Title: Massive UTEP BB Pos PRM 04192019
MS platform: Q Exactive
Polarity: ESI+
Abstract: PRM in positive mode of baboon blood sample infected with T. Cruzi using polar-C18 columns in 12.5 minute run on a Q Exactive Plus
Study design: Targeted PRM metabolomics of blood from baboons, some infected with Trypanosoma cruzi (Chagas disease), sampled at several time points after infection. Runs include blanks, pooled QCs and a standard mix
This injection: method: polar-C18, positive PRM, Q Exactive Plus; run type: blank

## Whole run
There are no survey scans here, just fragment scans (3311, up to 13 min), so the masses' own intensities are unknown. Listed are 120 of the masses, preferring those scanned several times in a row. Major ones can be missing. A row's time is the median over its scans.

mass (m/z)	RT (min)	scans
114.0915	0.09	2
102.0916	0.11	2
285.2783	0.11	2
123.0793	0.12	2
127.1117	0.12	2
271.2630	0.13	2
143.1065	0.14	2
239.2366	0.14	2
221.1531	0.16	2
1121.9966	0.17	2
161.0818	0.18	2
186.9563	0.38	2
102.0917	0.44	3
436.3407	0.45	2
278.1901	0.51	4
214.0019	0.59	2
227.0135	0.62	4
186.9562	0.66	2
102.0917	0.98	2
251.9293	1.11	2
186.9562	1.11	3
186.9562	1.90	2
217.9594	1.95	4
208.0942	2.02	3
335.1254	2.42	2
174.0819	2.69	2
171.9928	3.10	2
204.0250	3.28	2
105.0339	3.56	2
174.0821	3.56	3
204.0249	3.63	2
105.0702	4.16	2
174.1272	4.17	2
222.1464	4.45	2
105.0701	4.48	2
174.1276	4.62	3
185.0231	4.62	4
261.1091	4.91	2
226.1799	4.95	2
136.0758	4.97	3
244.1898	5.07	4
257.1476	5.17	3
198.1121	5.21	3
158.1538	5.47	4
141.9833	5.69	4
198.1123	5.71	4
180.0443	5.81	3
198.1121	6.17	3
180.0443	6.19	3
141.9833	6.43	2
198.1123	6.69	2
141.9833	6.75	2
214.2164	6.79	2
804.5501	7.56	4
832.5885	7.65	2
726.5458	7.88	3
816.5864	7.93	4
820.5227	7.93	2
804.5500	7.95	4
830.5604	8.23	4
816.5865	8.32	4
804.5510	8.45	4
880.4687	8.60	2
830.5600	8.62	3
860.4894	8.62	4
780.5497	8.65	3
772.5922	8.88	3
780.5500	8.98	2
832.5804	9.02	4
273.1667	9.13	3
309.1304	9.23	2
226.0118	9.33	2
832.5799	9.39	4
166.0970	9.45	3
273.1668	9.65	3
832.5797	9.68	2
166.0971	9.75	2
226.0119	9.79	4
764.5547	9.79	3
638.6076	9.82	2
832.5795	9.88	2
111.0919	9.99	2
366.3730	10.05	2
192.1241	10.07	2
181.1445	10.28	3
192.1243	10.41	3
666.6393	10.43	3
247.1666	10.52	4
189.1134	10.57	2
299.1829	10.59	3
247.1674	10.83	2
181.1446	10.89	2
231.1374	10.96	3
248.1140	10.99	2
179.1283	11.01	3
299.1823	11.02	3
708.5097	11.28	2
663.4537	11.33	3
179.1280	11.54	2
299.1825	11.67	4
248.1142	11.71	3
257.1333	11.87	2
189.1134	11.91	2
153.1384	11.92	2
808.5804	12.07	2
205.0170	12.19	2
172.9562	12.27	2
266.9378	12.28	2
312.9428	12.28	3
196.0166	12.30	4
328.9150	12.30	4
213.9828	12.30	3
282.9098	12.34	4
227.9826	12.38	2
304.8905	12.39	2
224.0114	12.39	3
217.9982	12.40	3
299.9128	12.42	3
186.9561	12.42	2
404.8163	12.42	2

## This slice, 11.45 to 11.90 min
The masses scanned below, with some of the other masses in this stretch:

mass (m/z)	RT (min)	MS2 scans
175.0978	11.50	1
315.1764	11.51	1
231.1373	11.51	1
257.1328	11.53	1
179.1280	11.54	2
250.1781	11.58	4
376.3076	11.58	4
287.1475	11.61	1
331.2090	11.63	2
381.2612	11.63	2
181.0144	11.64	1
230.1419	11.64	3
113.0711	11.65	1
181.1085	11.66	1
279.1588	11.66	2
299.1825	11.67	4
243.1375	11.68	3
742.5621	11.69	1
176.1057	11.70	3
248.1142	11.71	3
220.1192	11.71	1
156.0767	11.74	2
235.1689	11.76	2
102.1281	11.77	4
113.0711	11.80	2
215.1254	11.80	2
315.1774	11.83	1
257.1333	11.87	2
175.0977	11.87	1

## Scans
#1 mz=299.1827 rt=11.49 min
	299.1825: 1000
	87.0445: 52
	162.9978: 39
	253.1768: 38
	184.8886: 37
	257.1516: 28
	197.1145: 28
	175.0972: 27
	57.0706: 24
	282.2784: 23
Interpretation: Best ion formula, uncertain: C14H28NaO5+. This scan alone may not settle the call. Estimated probability 0.78.
Peaks: m/z 57.0706 C4H9+; m/z 87.0445 C4H7O2+; m/z 175.0972 C8H15O4+; m/z 197.1145 C9H18NaO3+; m/z 253.1768 C13H26NaO3+ (loss of CH2O2); m/z 299.1825 precursor

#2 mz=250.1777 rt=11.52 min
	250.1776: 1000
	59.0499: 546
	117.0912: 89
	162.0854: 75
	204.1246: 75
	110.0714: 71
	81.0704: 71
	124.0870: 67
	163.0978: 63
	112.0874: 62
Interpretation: By mass alone: 81.0704 C6H9+, 59.0499 C3H7O+.

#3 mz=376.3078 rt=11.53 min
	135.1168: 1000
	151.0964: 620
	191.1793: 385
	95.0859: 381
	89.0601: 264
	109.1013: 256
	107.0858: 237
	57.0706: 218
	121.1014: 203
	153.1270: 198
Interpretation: Best ion formula, uncertain: C20H42NO5+. This scan alone may not settle the call. Estimated probability 0.72.
Peaks: m/z 57.0706 C4H9+; m/z 95.0859 C7H11+; m/z 107.0858 C8H11+; m/z 109.1013 C8H13+; m/z 121.1014 C9H13+; m/z 135.1168 C10H15+; m/z 151.0964 C6H15O4+; m/z 153.1270 C10H17O+; m/z 191.1793 C14H23+

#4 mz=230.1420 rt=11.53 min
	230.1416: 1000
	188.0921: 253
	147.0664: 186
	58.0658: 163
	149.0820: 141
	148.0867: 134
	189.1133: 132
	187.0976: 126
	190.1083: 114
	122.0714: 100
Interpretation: By mass alone: 58.0658 C3H8N+.

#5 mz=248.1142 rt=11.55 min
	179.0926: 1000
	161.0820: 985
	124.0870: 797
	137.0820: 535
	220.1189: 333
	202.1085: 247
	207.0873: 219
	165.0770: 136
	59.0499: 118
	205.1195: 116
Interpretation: Best ion formula, uncertain: C11H14N5O2+. Estimated probability 0.61.
Peaks: m/z 59.0499 C3H7O+; m/z 124.0870 C6H10N3+; m/z 137.0820 C6H9N4+; m/z 161.0820 C8H9N4+ (loss of C3H5NO2); m/z 165.0770 C7H9N4O+ (loss of C4H5NO); m/z 179.0926 C8H11N4O+ (loss of C3H3NO); m/z 202.1085 C10H12N5+ (loss of CH2O2); m/z 207.0873 C9H11N4O2+ (loss of C2H3N); m/z 220.1189 C10H14N5O+ (loss of CO)

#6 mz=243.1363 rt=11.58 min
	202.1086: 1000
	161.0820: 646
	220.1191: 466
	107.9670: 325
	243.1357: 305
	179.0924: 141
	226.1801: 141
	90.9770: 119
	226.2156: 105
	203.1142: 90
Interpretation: Best ion formula, uncertain: C12H15N6+. This ion alone may not settle the call. Estimated probability 0.87.
Peaks: m/z 161.0820 C8H9N4+ (loss of C4H6N2); m/z 202.1086 C10H12N5+ (loss of C2H3N); m/z 243.1357 precursor

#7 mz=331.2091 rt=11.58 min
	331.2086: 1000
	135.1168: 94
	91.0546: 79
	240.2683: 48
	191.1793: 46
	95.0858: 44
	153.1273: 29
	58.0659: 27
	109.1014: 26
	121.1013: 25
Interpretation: By mass alone: 135.1168 C10H15+, 121.1013 C9H13+, 109.1014 C8H13+, 95.0858 C7H11+, 91.0546 C7H7+, 58.0659 C3H8N+. Often a marker: 91.0546 (benzyl or tropylium); isomers are possible.

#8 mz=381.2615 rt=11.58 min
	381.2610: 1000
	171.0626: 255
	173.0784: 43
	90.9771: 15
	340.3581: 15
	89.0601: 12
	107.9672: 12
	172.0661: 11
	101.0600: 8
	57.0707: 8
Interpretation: Best ion formula, uncertain: C20H38NaO5+. Estimated probability 0.67.
Peaks: m/z 171.0626 C6H12NaO4+; m/z 173.0784 C6H14NaO4+; m/z 381.2610 precursor

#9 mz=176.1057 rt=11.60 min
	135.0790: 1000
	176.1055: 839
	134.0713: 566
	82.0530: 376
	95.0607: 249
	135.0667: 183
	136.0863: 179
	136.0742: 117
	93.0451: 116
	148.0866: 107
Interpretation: Best ion formula, uncertain: C9H15NNaO+. This ion alone may not settle the call. Estimated probability 0.57.
Peaks: m/z 135.0790 C7H12NaO+ (loss of C2H3N); m/z 136.0742 C6H11NNaO+ (loss of C3H4); m/z 176.1055 precursor

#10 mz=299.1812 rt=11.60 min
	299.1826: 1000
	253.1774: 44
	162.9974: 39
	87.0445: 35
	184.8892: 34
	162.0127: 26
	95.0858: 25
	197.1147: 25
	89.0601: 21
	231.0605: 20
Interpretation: Best ion formula, uncertain: C14H28NaO5+. This scan alone may not settle the call. Estimated probability 0.57.
Peaks: m/z 87.0445 C4H7O2+; m/z 89.0601 C4H9O2+; m/z 95.0858 C7H11+; m/z 197.1147 C9H18NaO3+; m/z 253.1774 C13H26NaO3+ (loss of CH2O2); m/z 299.1826 precursor

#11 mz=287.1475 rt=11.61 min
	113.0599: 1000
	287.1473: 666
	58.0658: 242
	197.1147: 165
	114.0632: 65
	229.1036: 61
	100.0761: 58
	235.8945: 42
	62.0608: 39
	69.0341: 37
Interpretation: By mass alone: 100.0761 C5H10NO+, 58.0658 C3H8N+.

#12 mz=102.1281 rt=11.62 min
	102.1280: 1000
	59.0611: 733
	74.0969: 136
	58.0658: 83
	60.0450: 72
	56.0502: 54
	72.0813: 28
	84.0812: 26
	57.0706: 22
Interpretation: The ion is C6H16N+.

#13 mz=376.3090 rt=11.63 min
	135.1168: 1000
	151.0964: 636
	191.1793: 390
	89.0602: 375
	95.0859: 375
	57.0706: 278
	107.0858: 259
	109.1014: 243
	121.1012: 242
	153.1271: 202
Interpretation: By mass alone: 135.1168 C10H15+, 121.1012 C9H13+, 109.1014 C8H13+, 107.0858 C8H11+, 95.0859 C7H11+, 89.0602 C4H9O2+, 57.0706 C4H9+. Often a marker: 89.0602 (polyethylene glycol unit); isomers are possible.

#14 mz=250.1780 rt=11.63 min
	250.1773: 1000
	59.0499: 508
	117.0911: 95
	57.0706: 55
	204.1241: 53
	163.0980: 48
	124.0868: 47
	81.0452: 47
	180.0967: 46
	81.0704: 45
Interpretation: By mass alone: 81.0704 C6H9+, 59.0499 C3H7O+, 57.0706 C4H9+.

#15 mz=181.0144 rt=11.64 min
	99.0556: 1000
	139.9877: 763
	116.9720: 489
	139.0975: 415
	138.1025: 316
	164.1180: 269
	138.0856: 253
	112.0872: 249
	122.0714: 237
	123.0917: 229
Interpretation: No annotation.

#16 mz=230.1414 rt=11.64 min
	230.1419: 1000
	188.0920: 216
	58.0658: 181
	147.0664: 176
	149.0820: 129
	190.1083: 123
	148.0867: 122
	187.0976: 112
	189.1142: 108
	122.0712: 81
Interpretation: Best ion formula, uncertain: C12H16N5+. This spectrum alone may not be enough to confirm it. Estimated probability 0.75.
Peaks: m/z 58.0658 C3H8N+; m/z 122.0712 C6H8N3+; m/z 147.0664 C7H7N4+ (loss of C5H9N); m/z 148.0867 C8H10N3+ (loss of C4H6N2); m/z 149.0820 C7H9N4+ (loss of C5H7N); m/z 187.0976 C10H11N4+ (loss of C2H5N); m/z 189.1142 C10H13N4+ (loss of C2H3N); m/z 190.1083 C9H12N5+ (loss of C3H4); m/z 230.1419 precursor

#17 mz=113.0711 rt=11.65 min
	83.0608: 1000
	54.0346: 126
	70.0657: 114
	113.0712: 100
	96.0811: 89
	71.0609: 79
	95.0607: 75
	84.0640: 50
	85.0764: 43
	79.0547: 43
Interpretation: Ion C5H9N2O+, likely [M+H]+ of C5H8N2O; structure open. Estimated probability 0.76.
Peaks: m/z 54.0346 C3H4N+ (loss of C2H5NO); m/z 70.0657 C4H8N+ (loss of HNCO); m/z 71.0609 C3H7N2+ (loss of C2H2O); m/z 83.0608 C4H7N2+ (loss of CH2O); m/z 85.0764 C4H9N2+ (loss of CO); m/z 95.0607 C5H7N2+ (loss of H2O); m/z 113.0712 precursor

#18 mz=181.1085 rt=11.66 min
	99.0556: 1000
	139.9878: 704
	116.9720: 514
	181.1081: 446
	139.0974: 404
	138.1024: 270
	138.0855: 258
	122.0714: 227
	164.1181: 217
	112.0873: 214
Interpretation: Best ion formula, uncertain: C8H13N4O+. Estimated probability 0.69.
Peaks: m/z 99.0556 C4H7N2O+ (loss of C4H6N2); m/z 112.0873 C5H10N3+ (loss of C3H3NO); m/z 122.0714 C6H8N3+ (loss of C2H5NO); m/z 138.1024 C7H12N3+ (loss of HNCO); m/z 139.0974 C6H11N4+ (loss of C2H2O); m/z 181.1081 precursor

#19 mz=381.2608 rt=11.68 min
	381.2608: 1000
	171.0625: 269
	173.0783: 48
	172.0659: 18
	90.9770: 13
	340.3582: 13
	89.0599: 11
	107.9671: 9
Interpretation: Best ion formula, uncertain: C20H38NaO5+. Estimated probability 0.67.
Peaks: m/z 171.0625 C6H12NaO4+; m/z 173.0783 C6H14NaO4+; m/z 381.2608 precursor

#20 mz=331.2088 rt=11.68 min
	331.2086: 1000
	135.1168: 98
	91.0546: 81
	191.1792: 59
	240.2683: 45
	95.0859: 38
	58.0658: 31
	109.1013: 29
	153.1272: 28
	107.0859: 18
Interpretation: By mass alone: 135.1168 C10H15+, 109.1013 C8H13+, 107.0859 C8H11+, 95.0859 C7H11+, 91.0546 C7H7+, 58.0658 C3H8N+. Often a marker: 91.0546 (benzyl or tropylium); isomers are possible.

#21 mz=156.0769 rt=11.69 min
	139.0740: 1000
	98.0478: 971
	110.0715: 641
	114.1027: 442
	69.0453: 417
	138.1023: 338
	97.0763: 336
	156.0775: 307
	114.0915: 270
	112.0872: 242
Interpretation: Ion C6H10N3O2+, likely [M+H]+ of C6H9N3O2; structure open. Estimated probability 0.76.
Peaks: m/z 69.0453 C3H5N2+ (loss of C3H5NO2); m/z 97.0763 C5H9N2+ (loss of CHNO2); m/z 110.0715 C5H8N3+ (loss of CH2O2); m/z 112.0872 C5H10N3+ (loss of CO2); m/z 139.0740 C6H9N3O+•; m/z 156.0775 precursor
Possible structures for C6H9N3O2 [M+H]+ (probability): 0.22 histidine, NC(Cc1c[nH]cn1)C(=O)O; 0.78 something else

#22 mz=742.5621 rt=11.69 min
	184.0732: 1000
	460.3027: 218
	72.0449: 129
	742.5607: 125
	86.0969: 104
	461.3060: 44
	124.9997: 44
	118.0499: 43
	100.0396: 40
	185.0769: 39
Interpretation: By mass alone: 86.0969 C5H12N+, 72.0449 C3H6NO+.

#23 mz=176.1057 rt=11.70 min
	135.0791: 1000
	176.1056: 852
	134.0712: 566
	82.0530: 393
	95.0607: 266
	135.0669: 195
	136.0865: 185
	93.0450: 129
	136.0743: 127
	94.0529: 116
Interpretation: Best ion formula, uncertain: C9H15NNaO+. This ion alone may not settle the call. Estimated probability 0.75.
Peaks: m/z 135.0791 C7H12NaO+ (loss of C2H3N); m/z 136.0743 C6H11NNaO+ (loss of C3H4); m/z 176.1056 precursor

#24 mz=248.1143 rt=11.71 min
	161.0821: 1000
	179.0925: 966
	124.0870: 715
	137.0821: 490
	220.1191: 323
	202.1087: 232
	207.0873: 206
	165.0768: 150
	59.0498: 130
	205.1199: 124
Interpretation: Best ion formula, uncertain: C11H14N5O2+. Estimated probability 0.61.
Peaks: m/z 59.0498 C3H7O+; m/z 124.0870 C6H10N3+; m/z 137.0821 C6H9N4+; m/z 161.0821 C8H9N4+ (loss of C3H5NO2); m/z 165.0768 C7H9N4O+ (loss of C4H5NO); m/z 179.0925 C8H11N4O+ (loss of C3H3NO); m/z 202.1087 C10H12N5+ (loss of CH2O2); m/z 207.0873 C9H11N4O2+ (loss of C2H3N); m/z 220.1191 C10H14N5O+ (loss of CO)

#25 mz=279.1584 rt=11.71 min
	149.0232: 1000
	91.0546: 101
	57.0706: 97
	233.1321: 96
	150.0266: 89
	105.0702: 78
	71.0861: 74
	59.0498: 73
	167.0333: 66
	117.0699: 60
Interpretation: Ion C16H23O4+, likely [M+H]+ of C16H22O4; structure open. Estimated probability 0.95. Likely class: Benzene and substituted derivatives.
Peaks: m/z 57.0706 C4H9+; m/z 59.0498 C3H7O+; m/z 71.0861 C5H11+; m/z 91.0546 C7H7+; m/z 105.0702 C8H9+; m/z 117.0699 C9H9+; m/z 149.0232 C8H5O3+; m/z 167.0333 C8H7O4+

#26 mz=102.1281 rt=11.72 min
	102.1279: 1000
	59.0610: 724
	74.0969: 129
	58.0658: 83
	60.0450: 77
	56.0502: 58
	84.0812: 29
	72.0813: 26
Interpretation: The ion is C6H16N+.

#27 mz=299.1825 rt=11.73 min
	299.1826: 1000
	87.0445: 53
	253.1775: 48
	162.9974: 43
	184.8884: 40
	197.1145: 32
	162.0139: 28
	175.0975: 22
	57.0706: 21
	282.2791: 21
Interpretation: Best ion formula, uncertain: C14H28NaO5+. This scan alone may not settle the call. Estimated probability 0.78.
Peaks: m/z 57.0706 C4H9+; m/z 87.0445 C4H7O2+; m/z 175.0975 C8H15O4+; m/z 197.1145 C9H18NaO3+; m/z 253.1775 C13H26NaO3+ (loss of CH2O2); m/z 299.1826 precursor

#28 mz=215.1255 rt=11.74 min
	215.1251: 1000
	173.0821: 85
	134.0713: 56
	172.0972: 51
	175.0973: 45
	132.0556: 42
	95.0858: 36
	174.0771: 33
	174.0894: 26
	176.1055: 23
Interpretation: No confident match or formula.

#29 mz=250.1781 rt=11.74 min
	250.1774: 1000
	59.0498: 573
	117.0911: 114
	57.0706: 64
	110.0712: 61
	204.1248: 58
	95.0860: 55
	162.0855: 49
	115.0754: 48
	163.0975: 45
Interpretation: By mass alone: 95.0860 C7H11+, 59.0498 C3H7O+, 57.0706 C4H9+.

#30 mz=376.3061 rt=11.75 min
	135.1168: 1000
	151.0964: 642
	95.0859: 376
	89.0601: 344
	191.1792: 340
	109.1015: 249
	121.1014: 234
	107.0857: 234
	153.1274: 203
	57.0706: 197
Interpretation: Ion C20H42NO5+, likely [M+NH4]+ of C20H38O5; structure open. Estimated probability 0.86.
Peaks: m/z 57.0706 C4H9+; m/z 95.0859 C7H11+; m/z 107.0857 C8H11+; m/z 109.1015 C8H13+; m/z 121.1014 C9H13+; m/z 135.1168 C10H15+; m/z 151.0964 C6H15O4+; m/z 153.1274 C10H17O+; m/z 191.1792 C14H23+

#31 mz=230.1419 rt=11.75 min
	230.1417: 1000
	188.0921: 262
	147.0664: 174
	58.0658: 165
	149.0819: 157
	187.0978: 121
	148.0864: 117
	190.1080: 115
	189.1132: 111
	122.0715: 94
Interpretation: By mass alone: 58.0658 C3H8N+.

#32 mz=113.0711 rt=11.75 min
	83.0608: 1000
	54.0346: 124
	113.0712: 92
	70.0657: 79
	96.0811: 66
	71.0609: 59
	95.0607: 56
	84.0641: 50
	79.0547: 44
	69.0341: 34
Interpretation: Ion C5H9N2O+, likely [M+H]+ of C5H8N2O; structure open. Estimated probability 0.76.
Peaks: m/z 54.0346 C3H4N+ (loss of C2H5NO); m/z 70.0657 C4H8N+ (loss of HNCO); m/z 71.0609 C3H7N2+ (loss of C2H2O); m/z 83.0608 C4H7N2+ (loss of CH2O); m/z 95.0607 C5H7N2+ (loss of H2O); m/z 113.0712 precursor

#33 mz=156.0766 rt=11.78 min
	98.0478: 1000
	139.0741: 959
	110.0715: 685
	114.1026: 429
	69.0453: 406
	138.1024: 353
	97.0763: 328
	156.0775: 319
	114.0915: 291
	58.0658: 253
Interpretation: Ion C6H10N3O2+, likely [M+H]+ of C6H9N3O2; structure open. Estimated probability 0.77.
Peaks: m/z 58.0658 C3H8N+ (loss of C3H2N2O2); m/z 69.0453 C3H5N2+ (loss of C3H5NO2); m/z 97.0763 C5H9N2+ (loss of CHNO2); m/z 110.0715 C5H8N3+ (loss of CH2O2); m/z 139.0741 C6H9N3O+•; m/z 156.0775 precursor
Possible structures for C6H9N3O2 [M+H]+ (probability): 0.22 histidine, NC(Cc1c[nH]cn1)C(=O)O; 0.78 something else

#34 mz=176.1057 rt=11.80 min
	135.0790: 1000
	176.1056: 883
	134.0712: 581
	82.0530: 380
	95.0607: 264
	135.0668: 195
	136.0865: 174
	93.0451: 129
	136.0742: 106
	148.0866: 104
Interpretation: Best ion formula, uncertain: C9H15NNaO+. This ion alone may not settle the call. Estimated probability 0.80.
Peaks: m/z 135.0790 C7H12NaO+ (loss of C2H3N); m/z 136.0742 C6H11NNaO+ (loss of C3H4); m/z 176.1056 precursor

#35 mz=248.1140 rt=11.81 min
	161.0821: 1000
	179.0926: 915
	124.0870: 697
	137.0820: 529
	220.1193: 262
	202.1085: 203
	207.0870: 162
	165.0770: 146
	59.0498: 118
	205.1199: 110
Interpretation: Best ion formula, uncertain: C11H14N5O2+. Estimated probability 0.61.
Peaks: m/z 59.0498 C3H7O+; m/z 124.0870 C6H10N3+; m/z 137.0820 C6H9N4+; m/z 161.0821 C8H9N4+ (loss of C3H5NO2); m/z 165.0770 C7H9N4O+ (loss of C4H5NO); m/z 179.0926 C8H11N4O+ (loss of C3H3NO); m/z 202.1085 C10H12N5+ (loss of CH2O2); m/z 207.0870 C9H11N4O2+ (loss of C2H3N); m/z 220.1193 C10H14N5O+ (loss of CO)

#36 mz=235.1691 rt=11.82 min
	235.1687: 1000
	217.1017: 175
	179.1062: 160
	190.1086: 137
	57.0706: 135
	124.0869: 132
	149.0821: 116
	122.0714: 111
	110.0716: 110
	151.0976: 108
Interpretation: Best ion formula, uncertain: C15H23O2+. This spectrum alone may not be enough to confirm it.

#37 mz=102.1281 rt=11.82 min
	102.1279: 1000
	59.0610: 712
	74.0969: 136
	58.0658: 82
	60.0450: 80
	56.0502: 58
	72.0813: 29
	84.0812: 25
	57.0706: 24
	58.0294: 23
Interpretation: The ion is C6H16N+.

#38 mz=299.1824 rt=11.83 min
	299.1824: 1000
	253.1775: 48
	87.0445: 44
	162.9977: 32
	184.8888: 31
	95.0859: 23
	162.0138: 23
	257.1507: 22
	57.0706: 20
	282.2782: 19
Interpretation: Best ion formula, uncertain: C14H28NaO5+. This scan alone may not settle the call. Estimated probability 0.77.
Peaks: m/z 57.0706 C4H9+; m/z 87.0445 C4H7O2+; m/z 95.0859 C7H11+; m/z 253.1775 C13H26NaO3+ (loss of CH2O2); m/z 299.1824 precursor

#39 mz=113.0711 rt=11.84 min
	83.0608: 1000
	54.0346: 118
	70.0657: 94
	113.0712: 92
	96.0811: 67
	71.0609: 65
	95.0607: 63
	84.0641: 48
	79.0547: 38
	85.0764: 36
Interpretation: Ion C5H9N2O+, likely [M+H]+ of C5H8N2O; structure open. Estimated probability 0.76.
Peaks: m/z 54.0346 C3H4N+ (loss of C2H5NO); m/z 70.0657 C4H8N+ (loss of HNCO); m/z 71.0609 C3H7N2+ (loss of C2H2O); m/z 83.0608 C4H7N2+ (loss of CH2O); m/z 95.0607 C5H7N2+ (loss of H2O); m/z 113.0712 precursor

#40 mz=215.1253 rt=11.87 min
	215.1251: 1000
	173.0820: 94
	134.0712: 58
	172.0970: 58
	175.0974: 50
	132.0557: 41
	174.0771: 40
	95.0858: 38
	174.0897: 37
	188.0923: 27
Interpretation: By mass alone: 134.0712 C7H8N3+.

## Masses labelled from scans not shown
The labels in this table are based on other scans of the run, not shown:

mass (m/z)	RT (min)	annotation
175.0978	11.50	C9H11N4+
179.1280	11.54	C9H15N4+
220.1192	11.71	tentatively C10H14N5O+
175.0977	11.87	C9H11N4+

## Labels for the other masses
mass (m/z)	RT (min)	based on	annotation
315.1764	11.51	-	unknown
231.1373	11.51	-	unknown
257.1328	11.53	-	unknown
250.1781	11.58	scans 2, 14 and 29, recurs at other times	unknown (perhaps background, or a peak's tail)
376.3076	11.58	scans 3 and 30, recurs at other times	probably C20H38O5 [M+NH4]+ (perhaps background, or a peak's tail)
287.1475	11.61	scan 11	unknown
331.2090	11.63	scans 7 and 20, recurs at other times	unknown (perhaps background, or a peak's tail)
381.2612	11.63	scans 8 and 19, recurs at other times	tentatively C20H38NaO5+ (perhaps background, or a peak's tail)
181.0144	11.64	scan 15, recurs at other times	unknown (perhaps background, or a peak's tail)
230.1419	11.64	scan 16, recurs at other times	tentatively C12H16N5+ (perhaps background, or a peak's tail)
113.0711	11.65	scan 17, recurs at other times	probably C5H8N2O [M+H]+ (perhaps background, or a peak's tail)
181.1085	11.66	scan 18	tentatively C8H13N4O+
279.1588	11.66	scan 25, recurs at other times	probably C16H22O4 [M+H]+ (perhaps background, or a peak's tail)
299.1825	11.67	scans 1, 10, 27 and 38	tentatively C14H28NaO5+
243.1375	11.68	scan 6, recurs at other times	tentatively C12H15N6+ (perhaps background, or a peak's tail)
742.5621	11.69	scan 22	unknown
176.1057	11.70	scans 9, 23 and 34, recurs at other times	tentatively C9H15NNaO+ (perhaps background, or a peak's tail)
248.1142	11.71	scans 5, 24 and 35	tentatively C11H14N5O2+
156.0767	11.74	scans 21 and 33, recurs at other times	probably C6H9N3O2 [M+H]+ (perhaps background, or a peak's tail)
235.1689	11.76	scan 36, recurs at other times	tentatively C15H23O2+ (perhaps background, or a peak's tail)
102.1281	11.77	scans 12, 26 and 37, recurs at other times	probably C6H16N+ (perhaps background, or a peak's tail)
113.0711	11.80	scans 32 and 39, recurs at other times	probably C5H8N2O [M+H]+ (perhaps background, or a peak's tail)
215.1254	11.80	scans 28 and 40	unknown
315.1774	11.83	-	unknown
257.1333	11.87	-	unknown